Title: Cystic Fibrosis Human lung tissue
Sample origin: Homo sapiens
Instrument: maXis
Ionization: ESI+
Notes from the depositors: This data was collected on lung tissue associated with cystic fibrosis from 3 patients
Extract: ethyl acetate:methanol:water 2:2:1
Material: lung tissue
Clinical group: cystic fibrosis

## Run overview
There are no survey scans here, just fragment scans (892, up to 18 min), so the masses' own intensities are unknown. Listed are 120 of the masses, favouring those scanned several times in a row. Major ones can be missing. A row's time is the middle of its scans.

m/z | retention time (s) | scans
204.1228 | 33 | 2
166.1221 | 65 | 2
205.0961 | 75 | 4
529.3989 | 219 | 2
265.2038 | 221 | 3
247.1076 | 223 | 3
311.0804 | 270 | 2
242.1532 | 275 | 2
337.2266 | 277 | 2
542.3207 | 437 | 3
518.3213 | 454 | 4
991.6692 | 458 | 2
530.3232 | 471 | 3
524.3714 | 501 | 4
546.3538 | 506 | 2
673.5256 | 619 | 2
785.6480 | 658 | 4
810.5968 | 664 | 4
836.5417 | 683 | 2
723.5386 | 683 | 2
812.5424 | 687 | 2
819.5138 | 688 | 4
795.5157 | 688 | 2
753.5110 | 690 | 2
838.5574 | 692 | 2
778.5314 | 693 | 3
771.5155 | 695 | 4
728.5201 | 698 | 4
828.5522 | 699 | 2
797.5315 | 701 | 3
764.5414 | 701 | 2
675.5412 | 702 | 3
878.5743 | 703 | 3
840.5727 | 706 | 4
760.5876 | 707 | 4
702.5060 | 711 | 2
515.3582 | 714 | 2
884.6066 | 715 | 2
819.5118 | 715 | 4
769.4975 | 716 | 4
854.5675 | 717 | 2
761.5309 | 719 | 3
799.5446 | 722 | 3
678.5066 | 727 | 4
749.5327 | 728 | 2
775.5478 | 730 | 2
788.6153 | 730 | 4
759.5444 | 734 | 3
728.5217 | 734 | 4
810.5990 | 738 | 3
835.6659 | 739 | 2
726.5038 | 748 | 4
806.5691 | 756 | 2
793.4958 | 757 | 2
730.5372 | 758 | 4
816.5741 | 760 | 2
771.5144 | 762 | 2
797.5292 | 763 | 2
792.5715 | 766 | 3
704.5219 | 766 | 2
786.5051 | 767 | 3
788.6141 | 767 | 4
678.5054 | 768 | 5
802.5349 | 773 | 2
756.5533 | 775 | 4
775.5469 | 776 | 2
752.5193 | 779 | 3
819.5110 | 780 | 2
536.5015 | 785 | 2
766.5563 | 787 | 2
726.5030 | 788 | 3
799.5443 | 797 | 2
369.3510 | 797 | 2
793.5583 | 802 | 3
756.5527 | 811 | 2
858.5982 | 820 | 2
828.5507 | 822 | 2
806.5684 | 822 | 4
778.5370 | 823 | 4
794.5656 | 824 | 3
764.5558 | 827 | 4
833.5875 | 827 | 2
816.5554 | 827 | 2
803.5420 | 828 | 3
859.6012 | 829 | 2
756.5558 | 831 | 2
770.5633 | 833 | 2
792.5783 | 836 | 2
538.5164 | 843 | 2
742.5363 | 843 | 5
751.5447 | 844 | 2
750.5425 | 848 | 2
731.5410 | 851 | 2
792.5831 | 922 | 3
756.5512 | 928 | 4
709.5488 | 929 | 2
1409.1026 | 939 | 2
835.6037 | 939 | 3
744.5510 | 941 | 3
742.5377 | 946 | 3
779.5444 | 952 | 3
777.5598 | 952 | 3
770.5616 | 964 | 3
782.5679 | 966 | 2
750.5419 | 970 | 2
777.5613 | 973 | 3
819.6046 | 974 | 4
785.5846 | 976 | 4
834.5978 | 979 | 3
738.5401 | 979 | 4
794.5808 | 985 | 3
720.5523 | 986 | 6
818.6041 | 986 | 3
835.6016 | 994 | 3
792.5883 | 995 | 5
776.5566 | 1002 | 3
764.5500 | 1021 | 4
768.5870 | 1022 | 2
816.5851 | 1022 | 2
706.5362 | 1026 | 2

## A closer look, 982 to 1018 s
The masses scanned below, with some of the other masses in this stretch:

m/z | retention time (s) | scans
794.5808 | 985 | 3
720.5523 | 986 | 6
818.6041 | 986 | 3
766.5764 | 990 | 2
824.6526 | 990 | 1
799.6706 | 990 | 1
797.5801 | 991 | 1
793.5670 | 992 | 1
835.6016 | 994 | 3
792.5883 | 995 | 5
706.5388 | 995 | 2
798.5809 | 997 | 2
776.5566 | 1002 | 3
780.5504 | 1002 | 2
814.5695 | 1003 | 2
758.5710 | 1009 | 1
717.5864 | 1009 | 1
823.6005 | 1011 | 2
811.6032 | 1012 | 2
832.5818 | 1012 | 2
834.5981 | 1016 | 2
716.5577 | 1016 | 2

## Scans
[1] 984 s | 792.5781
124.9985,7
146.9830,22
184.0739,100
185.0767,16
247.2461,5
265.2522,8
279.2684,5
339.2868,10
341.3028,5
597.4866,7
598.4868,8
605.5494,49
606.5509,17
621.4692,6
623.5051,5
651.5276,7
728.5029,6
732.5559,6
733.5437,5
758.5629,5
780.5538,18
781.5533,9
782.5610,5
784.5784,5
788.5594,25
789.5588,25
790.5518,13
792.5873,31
Likely the lipid PC 34:1;O2 (C42H82NO10P, [M+H]+). Estimated probability 0.89.
Assigned peaks:
- 732.5559 C40H79NO8P+ (C2H4O2 lost)
- 605.5494 C39H73O4+ (C3H10NO6P lost)
- 341.3028 C21H41O3+
- 339.2868 C21H39O3+
- 279.2684 C19H35O+
- 265.2522 C18H33O+

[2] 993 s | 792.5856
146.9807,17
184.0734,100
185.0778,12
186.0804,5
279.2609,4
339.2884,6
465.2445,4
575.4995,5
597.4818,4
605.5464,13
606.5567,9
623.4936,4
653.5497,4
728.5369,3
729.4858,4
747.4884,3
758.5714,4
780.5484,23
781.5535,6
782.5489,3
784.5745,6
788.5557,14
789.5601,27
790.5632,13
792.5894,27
Likely the lipid PC O-38:6 (C46H82NO7P, [M+H]+). Estimated probability 0.72.
Assigned peaks:
- 792.5894 C46H83NO7P+ (precursor)
- 575.4995 C37H67O4+
- 339.2884 C21H39O3+

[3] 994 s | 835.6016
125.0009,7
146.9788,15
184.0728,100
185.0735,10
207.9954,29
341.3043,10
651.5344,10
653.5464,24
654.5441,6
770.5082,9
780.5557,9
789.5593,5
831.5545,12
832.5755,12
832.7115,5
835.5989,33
Likely the lipid PC 40:6 (C48H84NO8P, [M+H]+). The selected precursor is its M+1 isotope peak. Estimated probability 0.70.

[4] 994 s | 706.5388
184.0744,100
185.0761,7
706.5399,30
PC 30:0, C38H76NO8P, [M+H]+; phosphatidylcholine by its class-specific fragments.

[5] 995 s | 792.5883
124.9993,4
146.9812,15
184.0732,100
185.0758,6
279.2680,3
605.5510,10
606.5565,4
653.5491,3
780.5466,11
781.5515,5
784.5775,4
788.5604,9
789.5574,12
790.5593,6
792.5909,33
Likely the lipid PC O-38:6 (C46H82NO7P, [M+H]+). Estimated probability 0.72.
Assigned peaks:
- 792.5909 C46H83NO7P+ (precursor)
- 605.5510 C39H73O4+ (C7H10NO3P lost)

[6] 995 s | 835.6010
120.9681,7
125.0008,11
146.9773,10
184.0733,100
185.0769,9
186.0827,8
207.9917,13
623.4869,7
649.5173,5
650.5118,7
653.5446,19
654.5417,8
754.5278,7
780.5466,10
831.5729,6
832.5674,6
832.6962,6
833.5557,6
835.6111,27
Tentatively the lipid PC 40:6 (C48H84NO8P, [M+H]+). The selected precursor is its M+1 isotope peak. Estimated probability 0.68.

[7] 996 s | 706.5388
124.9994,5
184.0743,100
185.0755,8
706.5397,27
PC 30:0, C38H76NO8P, [M+H]+; phosphatidylcholine by its class-specific fragments.

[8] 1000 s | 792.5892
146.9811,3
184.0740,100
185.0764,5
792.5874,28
Likely the lipid PC O-38:6 (C46H82NO7P, [M+H]+). Estimated probability 0.83.

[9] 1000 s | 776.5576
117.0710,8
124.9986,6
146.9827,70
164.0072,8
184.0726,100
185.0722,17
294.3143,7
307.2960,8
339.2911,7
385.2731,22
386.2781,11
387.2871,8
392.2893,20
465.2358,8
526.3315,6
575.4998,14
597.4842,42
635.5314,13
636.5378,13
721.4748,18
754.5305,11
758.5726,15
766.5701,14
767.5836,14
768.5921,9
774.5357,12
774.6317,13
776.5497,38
Composition C45H79NO7P+; not identified further. Estimated probability 0.94.
Assigned peaks:
- 776.5497 C45H79NO7P+ (precursor)
- 636.5378 C42H70NO3+ (C3H9O4P lost)
- 575.4998 C37H67O4+
- 526.3315 C28H49NO6P+
- 392.2893 C20H43NO4P+
- 387.2871 C25H39O3+
- 339.2911 C21H39O3+
- 294.3143 C20H40N+
- 117.0710 C9H9+

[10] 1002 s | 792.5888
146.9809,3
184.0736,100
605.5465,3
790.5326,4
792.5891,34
C46H83NO7P+; most likely C46H82NO7P as [M+H]+. No structure assigned. Estimated probability 0.96.

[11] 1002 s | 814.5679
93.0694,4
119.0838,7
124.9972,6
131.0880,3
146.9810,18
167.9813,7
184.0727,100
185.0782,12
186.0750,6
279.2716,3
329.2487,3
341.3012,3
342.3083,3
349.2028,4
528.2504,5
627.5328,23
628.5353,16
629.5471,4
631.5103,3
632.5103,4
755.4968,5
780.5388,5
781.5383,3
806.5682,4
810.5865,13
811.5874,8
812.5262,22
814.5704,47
Composition C46H82NNaO7P+; not identified further. Another ion of the same compound would help confirm this. Estimated probability 0.95.
Assigned peaks:
- 814.5704 C46H82NNaO7P+ (precursor)
- 755.4968 C43H73NaO7P+ (C3H9N lost)
- 167.9813 C4H4NNaO3P+

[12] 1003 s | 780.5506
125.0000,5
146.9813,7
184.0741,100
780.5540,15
C44H79NO8P+; most likely C44H78NO8P as [M+H]+. No structure assigned. Estimated probability 0.98.

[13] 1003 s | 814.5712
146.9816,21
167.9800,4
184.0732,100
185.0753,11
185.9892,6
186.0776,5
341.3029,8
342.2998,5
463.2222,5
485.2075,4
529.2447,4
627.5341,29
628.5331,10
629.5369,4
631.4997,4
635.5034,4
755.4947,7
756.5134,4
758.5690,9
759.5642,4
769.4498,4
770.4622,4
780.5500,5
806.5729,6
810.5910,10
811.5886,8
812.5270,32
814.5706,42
Composition C46H82NNaO7P+; not identified further. Estimated probability 0.95. Class: Glycerophospholipids. Another ion of the same compound would help confirm this.
Assigned peaks:
- 814.5706 C46H82NNaO7P+ (precursor)
- 755.4947 C43H73NaO7P+ (C3H9N lost)
- 342.2998 C20H40NO3+
- 341.3029 C21H41O3+

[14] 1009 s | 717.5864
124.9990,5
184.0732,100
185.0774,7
sphingomyelin; SM 35:1;O2; C40H81N2O6P; [M+H]+.

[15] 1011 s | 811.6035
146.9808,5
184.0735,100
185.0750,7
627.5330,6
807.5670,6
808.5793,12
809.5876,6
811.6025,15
Likely the lipid PC 38:4 (C46H84NO8P, [M+H]+). The selected precursor is its M+1 isotope peak. Estimated probability 0.88.

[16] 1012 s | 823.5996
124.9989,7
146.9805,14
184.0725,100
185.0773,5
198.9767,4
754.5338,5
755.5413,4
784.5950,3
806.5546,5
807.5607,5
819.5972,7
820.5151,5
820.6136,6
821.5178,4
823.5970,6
Best ion formula, uncertain: C46H84N2O8P+. Another ion of the same compound would help confirm this. Estimated probability 0.64.
Assigned peaks:
- 823.5970 C46H84N2O8P+ (precursor)
- 807.5607 C45H80N2O8P+ (CH4 lost)
- 754.5338 C42H77NO8P+ (C4H7N lost)

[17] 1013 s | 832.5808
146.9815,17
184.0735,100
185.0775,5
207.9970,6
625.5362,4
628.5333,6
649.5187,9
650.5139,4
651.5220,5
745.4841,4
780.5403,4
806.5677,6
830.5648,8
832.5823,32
C48H83NO8P+; most likely C48H82NO8P as [M+H]+. No structure assigned. Estimated probability 0.95.
Assigned peaks:
- 832.5823 C48H83NO8P+ (precursor)
- 806.5677 C46H81NO8P+ (C2H2 lost)

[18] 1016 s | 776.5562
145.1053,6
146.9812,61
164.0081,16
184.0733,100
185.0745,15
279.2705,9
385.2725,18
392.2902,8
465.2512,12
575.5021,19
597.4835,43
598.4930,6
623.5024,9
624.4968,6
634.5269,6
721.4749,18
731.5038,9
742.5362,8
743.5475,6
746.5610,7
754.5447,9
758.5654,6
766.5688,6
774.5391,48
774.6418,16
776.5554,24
Best ion formula, uncertain: C45H79NO7P+. A better scan would help confirm this.

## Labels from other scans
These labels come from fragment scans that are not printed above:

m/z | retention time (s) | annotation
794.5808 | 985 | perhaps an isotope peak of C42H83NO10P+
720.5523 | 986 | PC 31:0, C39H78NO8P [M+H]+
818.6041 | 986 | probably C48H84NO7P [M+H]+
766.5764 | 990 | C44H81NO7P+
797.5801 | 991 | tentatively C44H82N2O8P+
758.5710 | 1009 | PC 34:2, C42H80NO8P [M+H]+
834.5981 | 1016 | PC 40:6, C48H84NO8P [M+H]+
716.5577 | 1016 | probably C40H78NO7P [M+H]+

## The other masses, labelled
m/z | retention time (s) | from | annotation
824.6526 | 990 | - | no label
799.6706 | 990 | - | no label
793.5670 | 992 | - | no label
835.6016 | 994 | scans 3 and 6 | perhaps an isotope peak of C48H85NO8P+
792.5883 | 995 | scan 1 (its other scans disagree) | likely PC 34:1;O2, C42H82NO10P [M+H]+
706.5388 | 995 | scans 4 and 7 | PC 30:0, C38H76NO8P [M+H]+
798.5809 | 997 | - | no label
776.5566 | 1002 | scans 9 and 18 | C45H79NO7P+
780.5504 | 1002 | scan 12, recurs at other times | probably C44H78NO8P [M+H]+ (perhaps background, or a peak's tail)
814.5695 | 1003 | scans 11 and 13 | probably C46H82NNaO7P+
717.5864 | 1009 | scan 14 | SM 35:1;O2, C40H81N2O6P [M+H]+
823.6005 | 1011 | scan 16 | tentatively C46H84N2O8P+
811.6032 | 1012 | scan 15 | perhaps an isotope peak of C46H85NO8P+
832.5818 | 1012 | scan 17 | probably C48H82NO8P [M+H]+